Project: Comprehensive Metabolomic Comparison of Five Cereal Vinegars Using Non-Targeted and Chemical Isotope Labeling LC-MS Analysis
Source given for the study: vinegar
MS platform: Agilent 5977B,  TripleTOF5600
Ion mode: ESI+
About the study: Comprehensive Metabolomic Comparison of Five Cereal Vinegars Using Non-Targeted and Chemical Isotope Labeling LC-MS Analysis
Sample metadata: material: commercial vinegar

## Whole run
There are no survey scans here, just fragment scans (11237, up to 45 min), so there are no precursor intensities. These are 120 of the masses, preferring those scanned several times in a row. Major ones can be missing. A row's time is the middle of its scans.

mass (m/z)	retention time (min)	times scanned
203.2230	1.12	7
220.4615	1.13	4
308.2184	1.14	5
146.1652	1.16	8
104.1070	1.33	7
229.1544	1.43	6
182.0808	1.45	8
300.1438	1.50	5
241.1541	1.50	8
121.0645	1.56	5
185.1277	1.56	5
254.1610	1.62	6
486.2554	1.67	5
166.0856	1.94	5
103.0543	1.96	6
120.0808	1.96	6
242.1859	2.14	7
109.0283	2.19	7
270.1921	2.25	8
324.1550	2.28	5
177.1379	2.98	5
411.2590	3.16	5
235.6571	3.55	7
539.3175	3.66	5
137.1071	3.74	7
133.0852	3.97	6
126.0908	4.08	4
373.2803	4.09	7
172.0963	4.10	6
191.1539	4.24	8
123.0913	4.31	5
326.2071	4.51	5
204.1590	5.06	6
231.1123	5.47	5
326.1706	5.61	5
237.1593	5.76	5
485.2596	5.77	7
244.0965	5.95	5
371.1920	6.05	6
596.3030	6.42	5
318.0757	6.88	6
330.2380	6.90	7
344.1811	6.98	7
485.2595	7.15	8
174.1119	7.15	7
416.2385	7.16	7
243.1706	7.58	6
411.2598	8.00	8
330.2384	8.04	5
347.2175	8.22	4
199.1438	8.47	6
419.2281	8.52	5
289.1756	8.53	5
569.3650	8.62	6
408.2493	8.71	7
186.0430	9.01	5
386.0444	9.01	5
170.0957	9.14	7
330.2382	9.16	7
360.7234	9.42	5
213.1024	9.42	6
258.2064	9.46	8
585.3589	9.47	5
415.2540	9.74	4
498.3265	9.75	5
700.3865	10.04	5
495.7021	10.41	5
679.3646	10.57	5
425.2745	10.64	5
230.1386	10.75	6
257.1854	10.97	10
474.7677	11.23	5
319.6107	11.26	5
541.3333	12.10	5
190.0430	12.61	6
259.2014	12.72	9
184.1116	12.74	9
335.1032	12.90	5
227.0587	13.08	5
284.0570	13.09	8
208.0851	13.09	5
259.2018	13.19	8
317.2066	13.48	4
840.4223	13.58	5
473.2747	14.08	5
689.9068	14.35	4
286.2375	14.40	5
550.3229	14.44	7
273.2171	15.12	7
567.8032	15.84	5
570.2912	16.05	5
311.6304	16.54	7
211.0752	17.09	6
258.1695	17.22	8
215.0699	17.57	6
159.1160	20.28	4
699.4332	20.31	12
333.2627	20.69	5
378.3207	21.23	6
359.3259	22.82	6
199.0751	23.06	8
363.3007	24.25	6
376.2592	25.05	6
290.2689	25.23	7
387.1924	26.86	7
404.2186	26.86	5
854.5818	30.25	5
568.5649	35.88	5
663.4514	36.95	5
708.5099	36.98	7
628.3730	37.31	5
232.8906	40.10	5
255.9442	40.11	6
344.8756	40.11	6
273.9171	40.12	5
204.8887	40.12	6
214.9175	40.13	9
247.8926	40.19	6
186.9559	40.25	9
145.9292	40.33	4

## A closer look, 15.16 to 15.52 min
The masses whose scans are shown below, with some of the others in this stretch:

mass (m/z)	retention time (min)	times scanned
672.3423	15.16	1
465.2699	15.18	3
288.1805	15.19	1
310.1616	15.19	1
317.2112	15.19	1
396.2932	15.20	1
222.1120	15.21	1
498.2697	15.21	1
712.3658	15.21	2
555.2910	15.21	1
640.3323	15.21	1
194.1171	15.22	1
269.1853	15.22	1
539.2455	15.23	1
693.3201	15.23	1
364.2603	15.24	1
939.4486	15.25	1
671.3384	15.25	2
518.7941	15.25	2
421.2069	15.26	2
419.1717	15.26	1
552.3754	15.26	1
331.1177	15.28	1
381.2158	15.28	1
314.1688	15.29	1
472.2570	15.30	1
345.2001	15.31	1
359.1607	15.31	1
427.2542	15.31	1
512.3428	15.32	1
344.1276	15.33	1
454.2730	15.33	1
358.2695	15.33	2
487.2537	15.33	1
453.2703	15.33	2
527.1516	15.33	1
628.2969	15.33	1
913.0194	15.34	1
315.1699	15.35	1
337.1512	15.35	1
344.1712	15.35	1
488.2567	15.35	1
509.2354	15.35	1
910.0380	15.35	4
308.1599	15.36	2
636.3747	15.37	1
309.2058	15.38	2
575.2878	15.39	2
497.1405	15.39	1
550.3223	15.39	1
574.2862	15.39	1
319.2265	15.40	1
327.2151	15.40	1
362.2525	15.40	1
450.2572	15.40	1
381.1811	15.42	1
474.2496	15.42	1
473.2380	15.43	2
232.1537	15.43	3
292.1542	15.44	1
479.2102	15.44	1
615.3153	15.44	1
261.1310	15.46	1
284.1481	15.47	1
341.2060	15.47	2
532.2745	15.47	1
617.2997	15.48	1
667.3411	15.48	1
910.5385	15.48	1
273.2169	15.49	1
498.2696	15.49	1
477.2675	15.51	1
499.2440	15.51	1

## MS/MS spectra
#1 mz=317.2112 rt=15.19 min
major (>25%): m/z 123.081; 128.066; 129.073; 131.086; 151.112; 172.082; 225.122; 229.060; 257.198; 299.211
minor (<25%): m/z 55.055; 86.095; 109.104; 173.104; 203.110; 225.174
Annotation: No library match. No formula scored well. Fragments with one fitting formula: 131.086 C10H11+, 123.081 C8H11O+, 86.095 C5H12N+, 55.055 C4H7+. Possible markers: 86.095 (leucine or isoleucine immonium).

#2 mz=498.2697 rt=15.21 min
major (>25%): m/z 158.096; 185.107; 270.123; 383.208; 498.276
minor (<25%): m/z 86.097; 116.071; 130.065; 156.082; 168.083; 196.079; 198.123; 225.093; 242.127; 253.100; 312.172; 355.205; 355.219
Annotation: Ion C26H36N5O5+, likely [M+H]+ of C26H35N5O5; structure open.
Peak formulas, by exact mass:
86.097 C5H12N+
116.071 C5H10NO2+
130.065 C9H8N+
158.096 C11H12N+
185.107 C12H13N2+
198.123 C9H16N3O2+
225.093 C15H13O2+
270.123 C15H16N3O2+
312.172 C18H22N3O2+ (loss of C8H14N2O3)
355.219 C25H27N2+
383.208 C21H27N4O3+ (loss of C5H9NO2)
498.276 C26H36N5O5+ (precursor)

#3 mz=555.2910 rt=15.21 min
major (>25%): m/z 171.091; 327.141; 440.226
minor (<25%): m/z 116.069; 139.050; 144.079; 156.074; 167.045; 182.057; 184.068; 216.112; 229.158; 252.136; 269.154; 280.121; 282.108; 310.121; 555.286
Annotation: Ion C28H39N6O6+, likely [M+H]+ of C28H38N6O6; structure open.
Peak formulas, by exact mass:
139.050 C6H7N2O2+
167.045 C7H7N2O3+
182.057 C7H8N3O3+
229.158 C16H21O+
269.154 C18H21O2+
280.121 C15H14N5O+
282.108 C12H16N3O5+
327.141 C12H19N6O5+

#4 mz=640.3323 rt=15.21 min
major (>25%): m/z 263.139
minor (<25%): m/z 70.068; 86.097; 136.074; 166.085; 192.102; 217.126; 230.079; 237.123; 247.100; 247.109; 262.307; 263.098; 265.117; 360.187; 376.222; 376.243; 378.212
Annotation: Ion C33H46N5O8+, likely [M+H]+ of C33H45N5O8; structure open.
Peak formulas, by exact mass:
192.102 C11H14NO2+
230.079 C8H12N3O5+
237.123 C12H17N2O3+
247.109 C13H15N2O3+
263.139 C14H19N2O3+
360.187 C14H26N5O6+

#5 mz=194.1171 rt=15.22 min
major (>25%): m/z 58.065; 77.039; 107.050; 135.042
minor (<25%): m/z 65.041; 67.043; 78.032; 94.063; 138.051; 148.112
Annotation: The ion is C11H16NO2+.
Peak formulas, by exact mass:
58.065 C3H8N+ (loss of C8H8O2)
77.039 C6H5+ (loss of C5H11NO2)
107.050 C7H7O+ (loss of C4H9NO)
148.112 C10H14N+ (loss of CH2O2)

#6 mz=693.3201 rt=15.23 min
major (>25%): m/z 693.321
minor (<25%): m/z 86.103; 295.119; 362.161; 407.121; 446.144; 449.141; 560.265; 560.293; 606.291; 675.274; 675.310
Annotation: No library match. Formula candidates: C34H49N2O13+, score 0.24. Neutral losses: H2O to 675.310.

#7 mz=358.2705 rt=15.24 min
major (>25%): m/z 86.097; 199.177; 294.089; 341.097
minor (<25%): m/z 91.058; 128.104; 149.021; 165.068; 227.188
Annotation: Best ion formula, uncertain: C18H36N3O4+. This scan alone may not settle the call.

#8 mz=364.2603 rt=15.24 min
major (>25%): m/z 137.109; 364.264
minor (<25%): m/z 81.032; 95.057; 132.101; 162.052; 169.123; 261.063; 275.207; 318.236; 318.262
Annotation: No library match. Formula candidates: C18H39NO4P+, score 0.11.

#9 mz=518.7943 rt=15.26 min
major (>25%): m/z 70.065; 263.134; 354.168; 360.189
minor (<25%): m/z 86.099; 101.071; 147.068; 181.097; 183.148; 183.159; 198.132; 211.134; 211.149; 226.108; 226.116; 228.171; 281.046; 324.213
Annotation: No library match. No formula scored well. Fragments with one fitting formula: 101.071 C4H9N2O+, 70.065 C4H8N+. Possible markers: 70.065 (proline immonium).

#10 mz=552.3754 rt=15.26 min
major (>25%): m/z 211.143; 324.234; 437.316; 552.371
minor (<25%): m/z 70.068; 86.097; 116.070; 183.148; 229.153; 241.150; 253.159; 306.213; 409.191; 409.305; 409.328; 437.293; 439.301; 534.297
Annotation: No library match. No formula scored well. Fragments with one fitting formula: 86.097 C5H12N+.

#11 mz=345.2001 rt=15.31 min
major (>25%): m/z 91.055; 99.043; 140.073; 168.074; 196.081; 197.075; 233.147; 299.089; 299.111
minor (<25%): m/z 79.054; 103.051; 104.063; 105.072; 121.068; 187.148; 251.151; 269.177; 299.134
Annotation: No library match. No formula scored well. Fragments with one fitting formula: 91.055 C7H7+, 79.054 C6H7+. Possible markers: 91.055 (benzyl or tropylium).

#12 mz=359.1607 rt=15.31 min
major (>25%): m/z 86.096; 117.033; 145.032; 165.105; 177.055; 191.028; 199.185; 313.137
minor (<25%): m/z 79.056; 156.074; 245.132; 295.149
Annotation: Best ion formula, uncertain: C19H23N2O5+. This scan alone may not settle the call.

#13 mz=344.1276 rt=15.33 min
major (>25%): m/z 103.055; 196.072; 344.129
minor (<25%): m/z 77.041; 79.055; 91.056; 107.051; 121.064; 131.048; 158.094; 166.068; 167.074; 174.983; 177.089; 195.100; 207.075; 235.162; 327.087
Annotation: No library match. No formula scored well. Fragments with one fitting formula: 103.055 C8H7+, 79.055 C6H7+.

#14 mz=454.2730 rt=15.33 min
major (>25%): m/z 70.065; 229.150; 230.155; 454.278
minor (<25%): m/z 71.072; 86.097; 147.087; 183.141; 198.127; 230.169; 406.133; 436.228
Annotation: The ion is C22H37N4O6+. What was isolated is the M+1 isotope of that ion.

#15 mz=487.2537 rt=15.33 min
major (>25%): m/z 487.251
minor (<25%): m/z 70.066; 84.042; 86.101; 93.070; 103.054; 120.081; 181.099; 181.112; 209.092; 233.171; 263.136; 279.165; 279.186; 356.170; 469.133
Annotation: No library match. No formula scored well. Fragments with one fitting formula: 120.081 C8H10N+, 103.054 C8H7+, 93.070 C7H9+, 70.066 C4H8N+. Possible markers: 120.081 (phenylalanine immonium), 70.066 (proline immonium).

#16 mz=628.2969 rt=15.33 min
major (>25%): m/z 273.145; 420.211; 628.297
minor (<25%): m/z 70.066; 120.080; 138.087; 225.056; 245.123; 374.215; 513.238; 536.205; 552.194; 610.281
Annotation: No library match. No formula scored well. Fragments with one fitting formula: 120.080 C8H10N+, 70.066 C4H8N+. Possible markers: 70.066 (proline immonium).

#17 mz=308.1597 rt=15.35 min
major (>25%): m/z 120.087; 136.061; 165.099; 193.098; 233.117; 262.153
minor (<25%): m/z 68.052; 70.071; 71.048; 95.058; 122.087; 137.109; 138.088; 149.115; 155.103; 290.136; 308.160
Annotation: Best ion formula, uncertain: C15H22N3O4+.
Peak formulas, by exact mass:
136.061 C4H10NO4+ (loss of C11H12N2)
137.109 C8H13N2+ (loss of C7H9NO4)
138.088 C3H12N3O3+ (loss of C12H10O)
193.098 C10H13N2O2+ (loss of C5H9NO2)
233.117 C14H17O3+ (loss of CH5N3O)
308.160 C15H22N3O4+ (precursor)

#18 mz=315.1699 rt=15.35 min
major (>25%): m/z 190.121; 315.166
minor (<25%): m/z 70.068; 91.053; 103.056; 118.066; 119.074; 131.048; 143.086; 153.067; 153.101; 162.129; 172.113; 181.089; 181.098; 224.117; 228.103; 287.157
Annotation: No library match. No formula scored well. Fragments with one fitting formula: 172.113 C12H14N+, 118.066 C8H8N+.

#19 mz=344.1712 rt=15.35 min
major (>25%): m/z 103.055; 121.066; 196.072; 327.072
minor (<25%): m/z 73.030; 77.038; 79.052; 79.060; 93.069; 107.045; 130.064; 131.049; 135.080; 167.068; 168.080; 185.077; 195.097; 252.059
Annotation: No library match. No formula scored well. Fragments with one fitting formula: 121.066 C8H9O+, 103.055 C8H7+.

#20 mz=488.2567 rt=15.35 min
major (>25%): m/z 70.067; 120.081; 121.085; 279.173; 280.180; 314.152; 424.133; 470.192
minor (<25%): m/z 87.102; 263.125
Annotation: Best ion formula, uncertain: C25H35N4O6+. What was isolated is the M+1 isotope of that ion.

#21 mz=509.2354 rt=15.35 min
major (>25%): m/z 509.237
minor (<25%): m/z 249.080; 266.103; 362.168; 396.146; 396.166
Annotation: Ion C25H34N4NaO6+, likely [M+Na]+ of C25H34N4O6; structure open. Another ion of the same compound would help confirm this.
Peak formulas, by exact mass:
249.080 C5H14N4NaO6+
266.103 C13H16NO5+
362.168 C16H25N3NaO5+ (loss of C9H9NO)
396.146 C22H22NO6+
509.237 C25H34N4NaO6+ (precursor)

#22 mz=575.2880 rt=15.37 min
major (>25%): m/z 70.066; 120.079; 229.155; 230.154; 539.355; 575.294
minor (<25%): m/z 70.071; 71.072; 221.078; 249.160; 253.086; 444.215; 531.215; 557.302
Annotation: Ion C28H40N5O8+, likely [M+H]+ of C28H39N5O8; structure open. What was isolated is the M+1 isotope of that ion.

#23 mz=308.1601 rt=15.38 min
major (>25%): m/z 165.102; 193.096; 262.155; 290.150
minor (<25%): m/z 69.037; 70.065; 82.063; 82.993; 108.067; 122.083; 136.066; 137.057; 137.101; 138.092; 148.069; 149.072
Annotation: Ion C15H22N3O4+, likely [M+H]+ of C15H21N3O4; structure open. Likely class: Carboxylic acids and derivatives.
Peak formulas, by exact mass:
70.065 C4H8N+
137.057 C3H9N2O4+ (loss of C12H13N)
138.092 C8H12NO+ (loss of C7H10N2O3)
165.102 C9H13N2O+ (loss of C6H9NO3)
262.155 C14H20N3O2+ (loss of CH2O2)
290.150 C15H20N3O3+ (loss of H2O)

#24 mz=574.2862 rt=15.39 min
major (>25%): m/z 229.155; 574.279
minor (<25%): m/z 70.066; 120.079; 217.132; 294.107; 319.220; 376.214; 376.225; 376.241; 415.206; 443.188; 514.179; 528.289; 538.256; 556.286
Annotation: Ion C28H40N5O8+, likely [M+H]+ of C28H39N5O8; structure open.
Peak formulas, by exact mass:
70.066 C4H8N+
229.155 C11H21N2O3+

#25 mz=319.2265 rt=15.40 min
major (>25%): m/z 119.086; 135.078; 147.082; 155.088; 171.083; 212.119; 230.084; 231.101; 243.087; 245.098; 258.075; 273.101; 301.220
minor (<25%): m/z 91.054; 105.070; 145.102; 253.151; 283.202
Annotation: The ion is C20H31O3+. Some main peaks are unassigned, so the spectrum may be mixed.

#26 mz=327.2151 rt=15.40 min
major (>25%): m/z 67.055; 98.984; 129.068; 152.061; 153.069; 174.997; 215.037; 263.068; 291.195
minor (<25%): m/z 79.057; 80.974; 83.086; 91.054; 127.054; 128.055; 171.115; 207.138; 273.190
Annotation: Best ion formula, uncertain: C18H31O5+.

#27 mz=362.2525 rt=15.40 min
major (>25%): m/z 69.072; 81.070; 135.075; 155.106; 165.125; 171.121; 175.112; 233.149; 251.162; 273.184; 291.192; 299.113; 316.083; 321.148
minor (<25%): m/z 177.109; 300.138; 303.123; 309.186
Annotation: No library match. No formula scored well. Fragments with one fitting formula: 81.070 C6H9+.

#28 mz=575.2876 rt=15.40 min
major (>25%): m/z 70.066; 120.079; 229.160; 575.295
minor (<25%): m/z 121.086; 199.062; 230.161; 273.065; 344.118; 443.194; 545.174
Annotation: Ion C28H40N5O8+, likely [M+H]+ of C28H39N5O8; structure open. What was isolated is the M+1 isotope of that ion.

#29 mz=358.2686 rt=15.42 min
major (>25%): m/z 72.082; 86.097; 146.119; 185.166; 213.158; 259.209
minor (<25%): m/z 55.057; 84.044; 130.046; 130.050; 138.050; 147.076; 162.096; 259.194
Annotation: Ion C18H36N3O4+, likely [M+H]+ of C18H35N3O4; structure open.
Peak formulas, by exact mass:
72.082 C4H10N+
84.044 C4H6NO+
86.097 C5H12N+
130.050 C5H8NO3+
147.076 C5H11N2O3+
185.166 C10H21N2O+ (loss of C8H15NO3)
259.194 C17H25NO+•

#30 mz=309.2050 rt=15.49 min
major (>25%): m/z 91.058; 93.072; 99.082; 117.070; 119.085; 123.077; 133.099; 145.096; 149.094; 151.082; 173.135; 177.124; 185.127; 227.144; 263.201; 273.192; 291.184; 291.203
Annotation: Best ion formula, uncertain: C18H29O4+. Some main peaks are unassigned, so the spectrum may be mixed.

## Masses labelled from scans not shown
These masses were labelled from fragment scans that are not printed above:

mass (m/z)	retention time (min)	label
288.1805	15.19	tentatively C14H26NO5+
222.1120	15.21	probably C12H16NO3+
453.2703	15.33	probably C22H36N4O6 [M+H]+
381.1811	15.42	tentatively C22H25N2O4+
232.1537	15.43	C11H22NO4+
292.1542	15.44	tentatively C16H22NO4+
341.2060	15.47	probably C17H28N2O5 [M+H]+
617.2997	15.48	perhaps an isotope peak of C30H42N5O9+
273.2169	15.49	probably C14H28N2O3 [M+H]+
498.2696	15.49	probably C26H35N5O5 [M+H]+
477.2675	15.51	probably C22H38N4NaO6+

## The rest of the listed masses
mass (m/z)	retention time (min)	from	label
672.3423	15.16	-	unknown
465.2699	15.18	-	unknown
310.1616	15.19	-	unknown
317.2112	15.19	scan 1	unknown
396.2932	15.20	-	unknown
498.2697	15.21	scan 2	probably C26H35N5O5 [M+H]+
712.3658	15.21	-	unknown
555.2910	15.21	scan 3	probably C28H38N6O6 [M+H]+
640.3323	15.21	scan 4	probably C33H45N5O8 [M+H]+
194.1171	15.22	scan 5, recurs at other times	C11H16NO2+ (perhaps background, or a peak's tail)
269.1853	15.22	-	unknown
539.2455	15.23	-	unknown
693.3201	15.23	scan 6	unknown
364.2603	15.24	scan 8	unknown
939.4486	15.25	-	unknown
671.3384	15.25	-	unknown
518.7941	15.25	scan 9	unknown
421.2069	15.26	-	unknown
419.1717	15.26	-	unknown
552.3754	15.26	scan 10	unknown
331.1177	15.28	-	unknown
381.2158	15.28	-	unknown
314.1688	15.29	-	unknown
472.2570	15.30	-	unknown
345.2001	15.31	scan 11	unknown
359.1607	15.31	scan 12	tentatively C19H23N2O5+
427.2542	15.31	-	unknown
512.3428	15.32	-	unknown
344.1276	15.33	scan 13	unknown
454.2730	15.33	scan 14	perhaps an isotope peak of C22H37N4O6+
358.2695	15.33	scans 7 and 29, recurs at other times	probably C18H35N3O4 [M+H]+ (perhaps background, or a peak's tail)
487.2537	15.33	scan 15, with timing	probably [M+H]+ of the molecule that gives 509.2354 (C25H34N4O6)
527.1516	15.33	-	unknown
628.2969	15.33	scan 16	unknown
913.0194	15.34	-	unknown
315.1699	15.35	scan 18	unknown
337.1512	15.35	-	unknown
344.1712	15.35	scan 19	unknown
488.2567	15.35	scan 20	perhaps an isotope peak of C25H35N4O6+
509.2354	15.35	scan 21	probably C25H34N4O6 [M+Na]+
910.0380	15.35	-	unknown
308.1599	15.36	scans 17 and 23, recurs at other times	probably C15H21N3O4 [M+H]+ (perhaps background, or a peak's tail)
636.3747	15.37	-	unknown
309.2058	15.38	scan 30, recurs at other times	tentatively C18H29O4+ (the spectrum may be mixed) (perhaps background, or a peak's tail)
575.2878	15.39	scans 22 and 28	perhaps an isotope peak of C28H40N5O8+
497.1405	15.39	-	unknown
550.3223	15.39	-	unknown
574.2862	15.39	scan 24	probably C28H39N5O8 [M+H]+
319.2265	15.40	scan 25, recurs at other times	probably C20H31O3+ (the spectrum may be mixed) (perhaps background, or a peak's tail)
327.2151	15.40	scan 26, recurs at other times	tentatively C18H31O5+ (perhaps background, or a peak's tail)
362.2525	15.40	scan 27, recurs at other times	unknown (perhaps background, or a peak's tail)
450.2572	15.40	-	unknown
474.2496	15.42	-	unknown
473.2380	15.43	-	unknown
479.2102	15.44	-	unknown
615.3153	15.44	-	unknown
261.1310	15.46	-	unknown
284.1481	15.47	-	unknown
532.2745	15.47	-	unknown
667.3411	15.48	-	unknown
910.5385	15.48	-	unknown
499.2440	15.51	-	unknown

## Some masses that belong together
- At 15.35 min, 2 masses probably come from one molecule, C25H34N4O6: 509.2354 [M+Na]+ and 487.2537 [M+H]+.